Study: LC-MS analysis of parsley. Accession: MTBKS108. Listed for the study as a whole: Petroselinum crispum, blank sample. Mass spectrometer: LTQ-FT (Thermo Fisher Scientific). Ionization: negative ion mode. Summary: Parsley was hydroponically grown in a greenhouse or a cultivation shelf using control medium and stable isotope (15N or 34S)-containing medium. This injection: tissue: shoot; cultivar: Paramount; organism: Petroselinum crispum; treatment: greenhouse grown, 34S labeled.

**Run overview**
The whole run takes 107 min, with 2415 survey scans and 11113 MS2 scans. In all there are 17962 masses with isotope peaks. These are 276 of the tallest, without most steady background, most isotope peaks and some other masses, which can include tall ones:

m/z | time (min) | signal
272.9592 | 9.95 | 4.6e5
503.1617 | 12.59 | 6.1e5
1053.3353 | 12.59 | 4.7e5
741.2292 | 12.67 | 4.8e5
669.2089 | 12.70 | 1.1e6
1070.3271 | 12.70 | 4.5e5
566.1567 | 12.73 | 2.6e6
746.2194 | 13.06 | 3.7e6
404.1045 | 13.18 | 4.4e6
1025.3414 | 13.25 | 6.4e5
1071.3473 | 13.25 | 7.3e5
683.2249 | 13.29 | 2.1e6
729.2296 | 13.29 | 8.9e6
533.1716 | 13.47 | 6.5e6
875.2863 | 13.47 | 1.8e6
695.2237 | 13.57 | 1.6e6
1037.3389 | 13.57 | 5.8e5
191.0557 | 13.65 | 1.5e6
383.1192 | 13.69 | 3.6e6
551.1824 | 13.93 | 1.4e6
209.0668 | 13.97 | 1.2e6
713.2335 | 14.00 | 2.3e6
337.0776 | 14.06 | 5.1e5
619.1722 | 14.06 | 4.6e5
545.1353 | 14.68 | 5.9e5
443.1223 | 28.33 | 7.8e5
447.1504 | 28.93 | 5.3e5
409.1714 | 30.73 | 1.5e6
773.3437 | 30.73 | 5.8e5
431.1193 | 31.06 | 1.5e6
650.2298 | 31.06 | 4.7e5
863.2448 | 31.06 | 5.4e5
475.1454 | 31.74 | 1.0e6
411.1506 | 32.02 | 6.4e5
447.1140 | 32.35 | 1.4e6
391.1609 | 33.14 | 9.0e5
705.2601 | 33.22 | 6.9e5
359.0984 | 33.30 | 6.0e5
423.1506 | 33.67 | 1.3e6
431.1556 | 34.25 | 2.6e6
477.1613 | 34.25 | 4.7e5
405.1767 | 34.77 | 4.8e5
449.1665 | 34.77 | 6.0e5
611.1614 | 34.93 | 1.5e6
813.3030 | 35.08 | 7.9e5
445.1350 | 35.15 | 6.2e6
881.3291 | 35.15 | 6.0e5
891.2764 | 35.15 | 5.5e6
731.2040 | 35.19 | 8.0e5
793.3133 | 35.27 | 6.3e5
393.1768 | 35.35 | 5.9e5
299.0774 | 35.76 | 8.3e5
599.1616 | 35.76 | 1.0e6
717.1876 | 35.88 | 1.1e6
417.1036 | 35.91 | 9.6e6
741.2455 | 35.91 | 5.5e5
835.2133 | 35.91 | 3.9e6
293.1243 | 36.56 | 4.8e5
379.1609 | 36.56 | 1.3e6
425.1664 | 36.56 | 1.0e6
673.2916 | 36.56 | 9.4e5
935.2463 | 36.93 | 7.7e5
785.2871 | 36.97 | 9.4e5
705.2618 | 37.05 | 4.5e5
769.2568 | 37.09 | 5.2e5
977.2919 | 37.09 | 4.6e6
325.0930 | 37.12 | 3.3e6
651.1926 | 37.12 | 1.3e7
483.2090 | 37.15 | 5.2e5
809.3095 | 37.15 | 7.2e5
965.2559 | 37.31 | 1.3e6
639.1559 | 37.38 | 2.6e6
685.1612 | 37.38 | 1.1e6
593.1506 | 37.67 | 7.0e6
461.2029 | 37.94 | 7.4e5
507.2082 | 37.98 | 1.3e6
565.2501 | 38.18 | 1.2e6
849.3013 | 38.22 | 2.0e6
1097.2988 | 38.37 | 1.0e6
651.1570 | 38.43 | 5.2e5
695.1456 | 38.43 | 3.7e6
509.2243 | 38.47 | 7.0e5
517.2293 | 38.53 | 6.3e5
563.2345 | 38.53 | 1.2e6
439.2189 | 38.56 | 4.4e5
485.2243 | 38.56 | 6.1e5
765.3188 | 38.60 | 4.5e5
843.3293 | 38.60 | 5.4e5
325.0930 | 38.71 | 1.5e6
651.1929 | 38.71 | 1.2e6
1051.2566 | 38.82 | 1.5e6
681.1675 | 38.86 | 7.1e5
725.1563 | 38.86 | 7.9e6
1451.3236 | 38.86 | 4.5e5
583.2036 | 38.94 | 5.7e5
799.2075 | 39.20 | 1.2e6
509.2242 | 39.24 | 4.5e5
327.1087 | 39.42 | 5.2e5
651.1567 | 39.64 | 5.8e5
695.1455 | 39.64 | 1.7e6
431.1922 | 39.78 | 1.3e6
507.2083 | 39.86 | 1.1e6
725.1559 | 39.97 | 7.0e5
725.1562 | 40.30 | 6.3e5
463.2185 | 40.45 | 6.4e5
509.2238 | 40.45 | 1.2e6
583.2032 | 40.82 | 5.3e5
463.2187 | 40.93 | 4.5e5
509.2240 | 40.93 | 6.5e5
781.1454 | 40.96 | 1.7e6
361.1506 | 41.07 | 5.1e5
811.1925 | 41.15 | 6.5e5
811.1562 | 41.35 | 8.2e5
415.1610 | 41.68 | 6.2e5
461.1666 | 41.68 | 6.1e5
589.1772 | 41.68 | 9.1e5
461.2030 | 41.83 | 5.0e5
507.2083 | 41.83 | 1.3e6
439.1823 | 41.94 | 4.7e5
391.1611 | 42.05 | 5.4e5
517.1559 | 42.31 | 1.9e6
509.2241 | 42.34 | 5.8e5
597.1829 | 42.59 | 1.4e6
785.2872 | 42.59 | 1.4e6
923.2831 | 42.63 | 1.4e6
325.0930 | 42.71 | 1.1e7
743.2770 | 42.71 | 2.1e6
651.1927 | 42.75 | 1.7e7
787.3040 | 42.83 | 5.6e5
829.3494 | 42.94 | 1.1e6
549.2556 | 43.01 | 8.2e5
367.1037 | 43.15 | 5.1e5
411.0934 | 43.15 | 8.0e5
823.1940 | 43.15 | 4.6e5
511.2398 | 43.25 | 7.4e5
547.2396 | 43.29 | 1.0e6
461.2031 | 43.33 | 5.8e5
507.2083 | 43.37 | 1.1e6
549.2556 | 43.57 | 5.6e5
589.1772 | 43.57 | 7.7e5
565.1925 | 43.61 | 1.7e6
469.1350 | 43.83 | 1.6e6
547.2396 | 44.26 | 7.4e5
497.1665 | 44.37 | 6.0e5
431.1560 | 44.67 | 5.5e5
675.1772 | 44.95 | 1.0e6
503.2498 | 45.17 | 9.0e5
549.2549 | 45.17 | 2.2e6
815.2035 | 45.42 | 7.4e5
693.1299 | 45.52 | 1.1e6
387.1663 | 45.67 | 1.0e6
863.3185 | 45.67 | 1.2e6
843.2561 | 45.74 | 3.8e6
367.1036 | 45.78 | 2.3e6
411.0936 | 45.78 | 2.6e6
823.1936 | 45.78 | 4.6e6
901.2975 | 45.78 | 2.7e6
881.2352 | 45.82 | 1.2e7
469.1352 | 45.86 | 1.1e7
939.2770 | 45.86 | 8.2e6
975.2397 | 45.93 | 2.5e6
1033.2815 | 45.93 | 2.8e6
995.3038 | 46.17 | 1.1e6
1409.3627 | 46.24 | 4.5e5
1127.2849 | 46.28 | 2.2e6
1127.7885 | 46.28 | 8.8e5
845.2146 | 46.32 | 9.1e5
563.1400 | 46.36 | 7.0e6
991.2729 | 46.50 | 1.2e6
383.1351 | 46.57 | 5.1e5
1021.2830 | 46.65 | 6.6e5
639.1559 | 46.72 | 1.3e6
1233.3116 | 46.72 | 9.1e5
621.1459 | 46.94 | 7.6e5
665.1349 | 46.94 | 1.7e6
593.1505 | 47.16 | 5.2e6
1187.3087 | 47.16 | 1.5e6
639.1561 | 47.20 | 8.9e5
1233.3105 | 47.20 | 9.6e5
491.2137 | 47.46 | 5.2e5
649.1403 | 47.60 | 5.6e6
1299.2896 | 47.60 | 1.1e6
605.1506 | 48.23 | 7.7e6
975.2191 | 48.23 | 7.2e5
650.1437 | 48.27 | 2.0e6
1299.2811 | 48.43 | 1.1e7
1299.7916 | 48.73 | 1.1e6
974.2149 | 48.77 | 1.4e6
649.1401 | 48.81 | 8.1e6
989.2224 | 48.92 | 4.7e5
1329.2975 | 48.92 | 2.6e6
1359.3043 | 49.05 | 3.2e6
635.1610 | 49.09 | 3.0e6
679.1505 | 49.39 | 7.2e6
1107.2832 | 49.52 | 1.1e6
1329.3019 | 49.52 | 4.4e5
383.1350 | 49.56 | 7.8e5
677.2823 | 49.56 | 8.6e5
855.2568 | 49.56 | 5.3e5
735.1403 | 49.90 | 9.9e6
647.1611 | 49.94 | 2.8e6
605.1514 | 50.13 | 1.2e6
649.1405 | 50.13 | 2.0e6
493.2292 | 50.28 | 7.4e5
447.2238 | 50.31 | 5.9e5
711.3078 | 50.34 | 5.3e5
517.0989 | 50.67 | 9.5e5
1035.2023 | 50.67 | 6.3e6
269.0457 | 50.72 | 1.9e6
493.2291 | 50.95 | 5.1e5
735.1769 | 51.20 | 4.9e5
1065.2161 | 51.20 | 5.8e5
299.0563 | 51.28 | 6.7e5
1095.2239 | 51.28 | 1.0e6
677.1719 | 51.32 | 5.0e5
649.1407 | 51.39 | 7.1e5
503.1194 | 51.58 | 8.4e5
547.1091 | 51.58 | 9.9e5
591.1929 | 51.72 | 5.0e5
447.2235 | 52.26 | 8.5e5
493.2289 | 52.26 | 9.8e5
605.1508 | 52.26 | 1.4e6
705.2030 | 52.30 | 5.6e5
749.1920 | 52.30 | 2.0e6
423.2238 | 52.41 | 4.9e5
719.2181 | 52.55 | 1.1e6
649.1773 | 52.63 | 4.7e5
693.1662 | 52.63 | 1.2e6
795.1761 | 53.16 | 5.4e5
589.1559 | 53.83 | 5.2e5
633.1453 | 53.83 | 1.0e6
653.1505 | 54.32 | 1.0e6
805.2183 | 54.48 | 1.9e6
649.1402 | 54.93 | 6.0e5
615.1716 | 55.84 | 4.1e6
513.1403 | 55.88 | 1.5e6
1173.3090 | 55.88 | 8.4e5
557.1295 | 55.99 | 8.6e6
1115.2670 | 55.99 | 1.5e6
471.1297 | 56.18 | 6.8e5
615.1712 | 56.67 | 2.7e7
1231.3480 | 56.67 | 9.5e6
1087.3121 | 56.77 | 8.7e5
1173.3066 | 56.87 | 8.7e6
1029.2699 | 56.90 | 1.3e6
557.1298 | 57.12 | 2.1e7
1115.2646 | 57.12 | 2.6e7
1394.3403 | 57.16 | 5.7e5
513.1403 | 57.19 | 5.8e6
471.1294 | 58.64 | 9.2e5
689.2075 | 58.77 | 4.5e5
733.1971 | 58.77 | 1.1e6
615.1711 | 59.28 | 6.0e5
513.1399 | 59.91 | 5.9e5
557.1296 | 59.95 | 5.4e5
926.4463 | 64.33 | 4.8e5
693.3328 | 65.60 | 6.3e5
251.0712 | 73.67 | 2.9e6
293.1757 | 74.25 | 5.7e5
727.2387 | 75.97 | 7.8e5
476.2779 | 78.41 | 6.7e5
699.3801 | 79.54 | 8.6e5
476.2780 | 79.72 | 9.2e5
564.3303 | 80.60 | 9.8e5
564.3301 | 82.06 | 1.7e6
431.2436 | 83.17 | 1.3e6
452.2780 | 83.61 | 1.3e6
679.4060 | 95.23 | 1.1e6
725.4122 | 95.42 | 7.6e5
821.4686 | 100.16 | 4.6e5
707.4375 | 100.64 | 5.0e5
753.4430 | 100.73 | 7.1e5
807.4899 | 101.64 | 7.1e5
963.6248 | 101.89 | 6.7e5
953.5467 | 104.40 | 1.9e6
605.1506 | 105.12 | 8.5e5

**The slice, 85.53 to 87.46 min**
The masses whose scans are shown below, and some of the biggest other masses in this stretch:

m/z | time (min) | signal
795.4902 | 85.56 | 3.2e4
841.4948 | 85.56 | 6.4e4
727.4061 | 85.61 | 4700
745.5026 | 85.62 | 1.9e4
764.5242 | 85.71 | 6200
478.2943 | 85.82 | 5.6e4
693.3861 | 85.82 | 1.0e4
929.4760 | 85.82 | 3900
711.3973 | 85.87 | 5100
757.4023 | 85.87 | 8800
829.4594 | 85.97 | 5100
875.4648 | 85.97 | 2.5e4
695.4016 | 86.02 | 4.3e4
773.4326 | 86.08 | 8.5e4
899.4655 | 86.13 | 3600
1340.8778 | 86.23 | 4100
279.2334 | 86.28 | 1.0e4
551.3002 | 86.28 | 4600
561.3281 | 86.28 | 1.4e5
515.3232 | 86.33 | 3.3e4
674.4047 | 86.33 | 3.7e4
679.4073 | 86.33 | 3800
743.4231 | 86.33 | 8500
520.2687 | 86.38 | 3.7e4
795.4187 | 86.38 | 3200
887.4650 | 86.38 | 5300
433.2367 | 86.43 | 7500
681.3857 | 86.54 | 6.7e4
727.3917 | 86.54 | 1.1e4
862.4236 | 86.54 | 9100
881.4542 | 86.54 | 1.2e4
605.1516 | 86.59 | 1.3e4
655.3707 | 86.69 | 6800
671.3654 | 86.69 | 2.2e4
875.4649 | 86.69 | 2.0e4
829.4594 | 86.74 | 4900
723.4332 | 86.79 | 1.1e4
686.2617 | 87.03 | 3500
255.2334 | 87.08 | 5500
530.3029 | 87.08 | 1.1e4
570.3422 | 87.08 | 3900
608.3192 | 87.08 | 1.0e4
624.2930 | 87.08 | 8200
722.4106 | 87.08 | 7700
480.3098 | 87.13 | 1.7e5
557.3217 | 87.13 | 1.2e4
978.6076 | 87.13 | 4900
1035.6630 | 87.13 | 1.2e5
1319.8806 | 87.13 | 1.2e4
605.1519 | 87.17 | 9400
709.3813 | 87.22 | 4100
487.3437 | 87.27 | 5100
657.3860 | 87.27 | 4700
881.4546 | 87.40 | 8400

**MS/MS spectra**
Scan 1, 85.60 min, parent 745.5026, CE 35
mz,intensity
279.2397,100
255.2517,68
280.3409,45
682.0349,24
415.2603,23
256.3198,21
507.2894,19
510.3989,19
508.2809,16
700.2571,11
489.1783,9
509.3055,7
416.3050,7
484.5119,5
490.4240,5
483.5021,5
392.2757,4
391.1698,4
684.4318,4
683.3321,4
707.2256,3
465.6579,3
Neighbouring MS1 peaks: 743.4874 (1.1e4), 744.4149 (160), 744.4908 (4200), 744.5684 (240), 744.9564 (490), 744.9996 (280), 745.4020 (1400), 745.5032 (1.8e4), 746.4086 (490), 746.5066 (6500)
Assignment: Likely formula C40H75O10P ([M-H]-, ion C40H74O10P-). Much of the strong signal is not assigned to this ion.

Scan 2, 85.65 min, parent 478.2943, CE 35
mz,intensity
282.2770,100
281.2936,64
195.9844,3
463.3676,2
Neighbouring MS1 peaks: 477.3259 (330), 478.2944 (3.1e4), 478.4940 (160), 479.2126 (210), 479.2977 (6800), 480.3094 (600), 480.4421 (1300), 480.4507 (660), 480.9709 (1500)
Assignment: Ion formula probably C23H45NO7P-. This scan alone may not settle the call.

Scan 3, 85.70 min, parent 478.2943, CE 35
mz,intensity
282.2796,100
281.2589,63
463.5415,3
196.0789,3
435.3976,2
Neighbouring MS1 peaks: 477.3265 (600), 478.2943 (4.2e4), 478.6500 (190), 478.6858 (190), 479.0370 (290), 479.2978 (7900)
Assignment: A weak lead: LPE 18:1, C23H46NO7P, [M-H]-. This scan alone may not settle the call. Estimated probability 0.67.
Peaks:
282.2796 C18H36NO-

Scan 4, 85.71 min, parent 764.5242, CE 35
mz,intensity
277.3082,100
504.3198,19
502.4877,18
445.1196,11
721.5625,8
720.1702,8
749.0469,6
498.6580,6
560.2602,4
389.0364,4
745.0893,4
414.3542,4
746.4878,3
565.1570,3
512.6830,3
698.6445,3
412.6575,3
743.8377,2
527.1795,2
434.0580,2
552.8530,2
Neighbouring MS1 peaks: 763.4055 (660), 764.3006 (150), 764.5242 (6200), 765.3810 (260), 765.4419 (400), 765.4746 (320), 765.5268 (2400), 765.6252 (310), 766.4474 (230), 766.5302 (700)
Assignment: Ion formula probably C43H75NO8P-. This ion alone may not settle the call. Much of the strong signal is not assigned to this ion.

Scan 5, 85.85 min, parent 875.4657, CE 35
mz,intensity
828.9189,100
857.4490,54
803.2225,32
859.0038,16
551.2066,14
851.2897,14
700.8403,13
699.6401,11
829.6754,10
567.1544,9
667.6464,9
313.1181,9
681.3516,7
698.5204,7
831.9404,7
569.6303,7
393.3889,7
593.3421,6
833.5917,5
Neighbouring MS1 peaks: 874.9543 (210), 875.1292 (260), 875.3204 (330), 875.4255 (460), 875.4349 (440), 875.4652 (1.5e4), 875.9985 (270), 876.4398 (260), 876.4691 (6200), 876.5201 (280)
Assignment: Ion formula probably C43H71O18-. This scan alone may not settle the call. Much of the strong signal is not assigned to this ion.

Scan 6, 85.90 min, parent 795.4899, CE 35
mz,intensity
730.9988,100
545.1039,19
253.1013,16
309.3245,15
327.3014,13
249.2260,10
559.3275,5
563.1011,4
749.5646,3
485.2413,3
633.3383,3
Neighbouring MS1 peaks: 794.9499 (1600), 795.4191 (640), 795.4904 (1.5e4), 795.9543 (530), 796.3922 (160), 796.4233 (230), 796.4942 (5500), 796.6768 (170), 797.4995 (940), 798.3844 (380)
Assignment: Ion formula probably C43H71O13-. This scan alone may not settle the call. Much of the strong signal is not assigned to this ion.

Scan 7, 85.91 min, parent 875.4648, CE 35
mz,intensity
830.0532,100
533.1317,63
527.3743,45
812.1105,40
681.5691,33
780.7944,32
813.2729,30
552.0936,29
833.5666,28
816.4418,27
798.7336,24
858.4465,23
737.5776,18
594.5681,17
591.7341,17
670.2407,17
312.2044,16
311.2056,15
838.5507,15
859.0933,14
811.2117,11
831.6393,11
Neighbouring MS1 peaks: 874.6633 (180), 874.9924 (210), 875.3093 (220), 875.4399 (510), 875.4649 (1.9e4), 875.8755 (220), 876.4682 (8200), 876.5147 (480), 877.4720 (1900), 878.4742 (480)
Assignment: Ion formula probably C43H71O18-. This scan alone may not settle the call. Much of the strong signal is not assigned to this ion.

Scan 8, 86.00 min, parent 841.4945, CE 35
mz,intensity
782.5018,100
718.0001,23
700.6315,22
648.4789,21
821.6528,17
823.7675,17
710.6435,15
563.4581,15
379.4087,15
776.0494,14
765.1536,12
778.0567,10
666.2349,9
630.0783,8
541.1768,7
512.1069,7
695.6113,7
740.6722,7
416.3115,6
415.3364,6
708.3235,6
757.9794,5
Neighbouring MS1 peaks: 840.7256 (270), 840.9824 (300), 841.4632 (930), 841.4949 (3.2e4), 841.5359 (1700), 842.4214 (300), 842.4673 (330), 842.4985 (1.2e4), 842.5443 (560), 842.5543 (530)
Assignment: Ion formula probably C44H73O15-. This ion alone may not settle the call. Much of the strong signal is not assigned to this ion.

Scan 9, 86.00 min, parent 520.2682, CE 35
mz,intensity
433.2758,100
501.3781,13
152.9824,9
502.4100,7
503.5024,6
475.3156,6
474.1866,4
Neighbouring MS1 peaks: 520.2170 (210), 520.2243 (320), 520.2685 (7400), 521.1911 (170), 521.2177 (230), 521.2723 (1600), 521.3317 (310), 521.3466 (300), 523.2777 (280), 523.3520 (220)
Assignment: Candidate ion formulas, none certain: C31H38NO6- 0.12.

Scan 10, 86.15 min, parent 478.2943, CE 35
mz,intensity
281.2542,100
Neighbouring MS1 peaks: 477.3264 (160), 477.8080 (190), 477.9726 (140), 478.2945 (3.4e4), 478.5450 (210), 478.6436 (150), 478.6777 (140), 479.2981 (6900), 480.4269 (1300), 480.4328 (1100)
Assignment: Ion formula probably C23H45NO7P-.

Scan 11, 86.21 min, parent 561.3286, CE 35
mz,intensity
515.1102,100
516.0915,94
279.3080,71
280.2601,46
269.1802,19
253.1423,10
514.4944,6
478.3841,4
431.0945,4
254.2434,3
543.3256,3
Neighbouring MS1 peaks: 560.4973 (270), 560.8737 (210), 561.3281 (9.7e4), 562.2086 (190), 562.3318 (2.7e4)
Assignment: Ion formula probably C28H49O11-. This ion alone may not settle the call. Much of the strong signal is not assigned to this ion.

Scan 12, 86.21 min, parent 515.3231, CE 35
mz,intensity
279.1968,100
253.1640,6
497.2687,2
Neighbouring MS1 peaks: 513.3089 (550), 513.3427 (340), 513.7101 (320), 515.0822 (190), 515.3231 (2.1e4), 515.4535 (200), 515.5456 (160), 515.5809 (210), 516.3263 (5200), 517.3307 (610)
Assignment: Comes out with scan 11, and the two masses fit one molecule, C27H48O9, as [M+HCOO]- there and [M-H]- here. So this ion is probably C27H47O9-.
Peaks:
279.1968 C17H27O3-

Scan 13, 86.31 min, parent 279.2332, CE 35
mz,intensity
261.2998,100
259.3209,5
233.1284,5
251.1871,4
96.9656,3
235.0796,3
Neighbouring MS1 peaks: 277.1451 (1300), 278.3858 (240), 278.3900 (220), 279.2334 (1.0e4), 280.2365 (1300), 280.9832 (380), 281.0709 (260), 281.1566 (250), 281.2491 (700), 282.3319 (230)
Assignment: Ion formula probably C18H31O2-. Much of the strong signal is not assigned to this ion.

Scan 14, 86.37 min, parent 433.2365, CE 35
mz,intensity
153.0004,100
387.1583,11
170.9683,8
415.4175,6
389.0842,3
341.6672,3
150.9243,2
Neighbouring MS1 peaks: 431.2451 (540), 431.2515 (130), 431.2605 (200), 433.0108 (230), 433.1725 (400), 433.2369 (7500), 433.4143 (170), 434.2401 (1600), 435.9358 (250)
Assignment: Ion formula probably C21H38O7P-. Much of the strong signal is not assigned to this ion.

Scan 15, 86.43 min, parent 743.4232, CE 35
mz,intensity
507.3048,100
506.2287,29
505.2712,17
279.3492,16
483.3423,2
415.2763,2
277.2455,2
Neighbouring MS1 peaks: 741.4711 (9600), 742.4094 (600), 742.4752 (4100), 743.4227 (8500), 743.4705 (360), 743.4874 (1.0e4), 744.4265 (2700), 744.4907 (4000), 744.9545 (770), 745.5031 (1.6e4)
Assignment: Candidate ion formulas, none certain: C39H59N4O10- 0.28. The spectrum may be mixed.

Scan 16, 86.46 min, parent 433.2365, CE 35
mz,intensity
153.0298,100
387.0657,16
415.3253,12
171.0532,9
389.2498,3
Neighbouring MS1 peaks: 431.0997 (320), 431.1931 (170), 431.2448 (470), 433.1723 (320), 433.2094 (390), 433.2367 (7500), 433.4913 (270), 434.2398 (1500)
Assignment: Ion formula probably C21H38O7P-. This scan alone may not settle the call. Much of the strong signal is not assigned to this ion.

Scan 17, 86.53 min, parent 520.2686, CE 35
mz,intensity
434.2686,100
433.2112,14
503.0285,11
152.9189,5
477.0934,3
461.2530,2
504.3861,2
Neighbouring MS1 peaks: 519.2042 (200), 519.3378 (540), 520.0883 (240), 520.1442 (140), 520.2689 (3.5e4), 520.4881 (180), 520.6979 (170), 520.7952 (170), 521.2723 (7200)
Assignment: Precursor loses C3H2O3 to 434.2686. Candidate ion formulas, none certain: C24H43NO9P- 0.70. If right, neutral C24H44NO9P, [M-H]-.

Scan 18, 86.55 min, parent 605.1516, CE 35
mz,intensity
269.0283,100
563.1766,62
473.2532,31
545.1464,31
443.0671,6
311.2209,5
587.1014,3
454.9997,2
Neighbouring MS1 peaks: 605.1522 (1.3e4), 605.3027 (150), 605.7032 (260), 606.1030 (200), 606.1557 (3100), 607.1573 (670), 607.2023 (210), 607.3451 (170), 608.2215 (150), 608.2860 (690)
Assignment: Ion formula probably C28H29O15-. This scan alone may not settle the call.

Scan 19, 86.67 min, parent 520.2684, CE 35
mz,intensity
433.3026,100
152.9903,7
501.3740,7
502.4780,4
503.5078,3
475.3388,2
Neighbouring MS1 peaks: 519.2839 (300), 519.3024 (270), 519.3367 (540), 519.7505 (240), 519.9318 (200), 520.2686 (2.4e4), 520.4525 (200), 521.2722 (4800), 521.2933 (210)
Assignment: Candidate ion formulas, none certain: C24H43NO9P- 0.72. If right, neutral C24H44NO9P, [M-H]-.

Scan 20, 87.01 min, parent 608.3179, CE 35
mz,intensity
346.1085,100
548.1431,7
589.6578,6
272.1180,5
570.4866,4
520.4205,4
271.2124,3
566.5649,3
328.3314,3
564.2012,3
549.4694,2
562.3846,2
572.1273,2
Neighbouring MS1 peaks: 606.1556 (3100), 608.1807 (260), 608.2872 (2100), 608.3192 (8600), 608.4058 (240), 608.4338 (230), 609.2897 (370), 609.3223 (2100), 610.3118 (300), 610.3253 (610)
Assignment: Ion formula probably C26H52NNaO11P-. This ion alone may not settle the call.

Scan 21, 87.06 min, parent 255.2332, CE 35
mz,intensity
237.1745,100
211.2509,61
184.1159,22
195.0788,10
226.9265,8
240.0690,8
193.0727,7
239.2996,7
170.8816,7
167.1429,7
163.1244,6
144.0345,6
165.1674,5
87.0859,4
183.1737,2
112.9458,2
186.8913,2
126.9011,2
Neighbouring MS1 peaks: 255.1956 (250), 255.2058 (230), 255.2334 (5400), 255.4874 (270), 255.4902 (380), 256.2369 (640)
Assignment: Ion formula probably C16H31O2-. This scan alone may not settle the call. Much of the strong signal is not assigned to this ion.

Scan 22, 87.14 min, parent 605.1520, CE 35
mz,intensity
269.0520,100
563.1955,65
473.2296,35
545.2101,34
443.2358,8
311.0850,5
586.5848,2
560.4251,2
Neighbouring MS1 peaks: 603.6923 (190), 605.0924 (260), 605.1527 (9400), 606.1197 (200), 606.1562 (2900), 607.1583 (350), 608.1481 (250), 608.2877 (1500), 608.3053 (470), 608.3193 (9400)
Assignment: Ion formula probably C28H29O15-. This scan alone may not settle the call. Much of the strong signal is not assigned to this ion.

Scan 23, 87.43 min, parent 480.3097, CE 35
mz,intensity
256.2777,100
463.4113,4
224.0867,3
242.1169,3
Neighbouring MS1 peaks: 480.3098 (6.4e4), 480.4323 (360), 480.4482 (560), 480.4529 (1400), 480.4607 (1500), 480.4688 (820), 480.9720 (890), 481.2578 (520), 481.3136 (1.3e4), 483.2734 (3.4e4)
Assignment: Ion formula probably C23H47NO7P-. This scan alone may not settle the call. Estimated probability 0.71.
Chance of each structure for C23H48NO7P [M-H]-:
CCCCCCCCCCCCCCCC(=O)OCC(O)COP(=O)(O)OCCN(C)C (0.11)
CCCCCCCCCCCCCCCC(=O)OC(COCC)COP(=O)(O)OCCN (0.04)
not listed (0.85)

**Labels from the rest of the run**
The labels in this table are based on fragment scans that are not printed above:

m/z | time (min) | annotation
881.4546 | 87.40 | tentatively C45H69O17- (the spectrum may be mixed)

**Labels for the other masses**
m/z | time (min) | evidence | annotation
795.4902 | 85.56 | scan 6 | tentatively C43H71O13- (the spectrum may be mixed)
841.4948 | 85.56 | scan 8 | tentatively C44H73O15- (the spectrum may be mixed)
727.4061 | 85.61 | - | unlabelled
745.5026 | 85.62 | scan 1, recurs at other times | probably C40H75O10P [M-H]- (the spectrum may be mixed) (perhaps background, or a peak's tail)
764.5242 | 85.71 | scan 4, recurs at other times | tentatively C43H75NO8P- (the spectrum may be mixed) (perhaps background, or a peak's tail)
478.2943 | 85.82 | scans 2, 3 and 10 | tentatively LPE 18:1, C23H46NO7P [M-H]-
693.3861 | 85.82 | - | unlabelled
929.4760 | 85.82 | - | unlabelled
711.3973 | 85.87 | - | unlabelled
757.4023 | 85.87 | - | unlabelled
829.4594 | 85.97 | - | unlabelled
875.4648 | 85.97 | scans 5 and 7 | tentatively C43H71O18- (the spectrum may be mixed)
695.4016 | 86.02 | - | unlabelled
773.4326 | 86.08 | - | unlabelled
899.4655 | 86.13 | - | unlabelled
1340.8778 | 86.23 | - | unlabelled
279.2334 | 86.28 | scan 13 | tentatively C18H31O2- (the spectrum may be mixed)
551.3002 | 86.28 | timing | probably [M+Cl]- of the molecule that gives 561.3281 (tentatively C27H48O9)
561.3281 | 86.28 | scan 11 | tentatively C28H49O11- (the spectrum may be mixed), which with 515.3232 and 551.3002 fits [M+HCOO]- of C27H48O9
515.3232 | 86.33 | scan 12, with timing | probably [M-H]- of the molecule that gives 561.3281 (tentatively C27H48O9)
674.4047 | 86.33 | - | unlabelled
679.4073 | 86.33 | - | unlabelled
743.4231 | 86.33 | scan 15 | unlabelled
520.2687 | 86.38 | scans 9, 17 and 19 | unlabelled
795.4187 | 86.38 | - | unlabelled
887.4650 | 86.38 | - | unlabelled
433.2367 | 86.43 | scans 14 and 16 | tentatively C21H38O7P- (the spectrum may be mixed)
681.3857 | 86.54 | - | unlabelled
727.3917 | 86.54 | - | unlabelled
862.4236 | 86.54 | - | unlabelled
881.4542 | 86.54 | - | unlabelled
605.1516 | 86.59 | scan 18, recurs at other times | tentatively C28H29O15- (perhaps background, or a peak's tail)
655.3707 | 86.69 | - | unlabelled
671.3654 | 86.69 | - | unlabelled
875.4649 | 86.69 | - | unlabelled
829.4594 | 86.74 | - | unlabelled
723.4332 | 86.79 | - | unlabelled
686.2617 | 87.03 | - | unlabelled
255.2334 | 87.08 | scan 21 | tentatively C16H31O2- (the spectrum may be mixed)
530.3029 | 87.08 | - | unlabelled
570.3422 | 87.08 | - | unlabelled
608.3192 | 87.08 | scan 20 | tentatively C26H52NNaO11P-
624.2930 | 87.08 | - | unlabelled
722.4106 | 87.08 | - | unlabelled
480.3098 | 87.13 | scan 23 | tentatively C23H47NO7P-
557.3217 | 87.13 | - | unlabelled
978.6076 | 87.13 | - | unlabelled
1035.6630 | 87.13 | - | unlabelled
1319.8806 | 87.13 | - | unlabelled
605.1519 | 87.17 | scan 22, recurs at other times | tentatively C28H29O15- (the spectrum may be mixed) (perhaps background, or a peak's tail)
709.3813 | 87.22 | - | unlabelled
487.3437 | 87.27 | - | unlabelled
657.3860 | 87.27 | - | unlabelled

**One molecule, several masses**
- At 86.28 min, 3 masses probably come from one molecule, C27H48O9: 561.3281 [M+HCOO]-, 515.3232 [M-H]- and 551.3002 [M+Cl]-.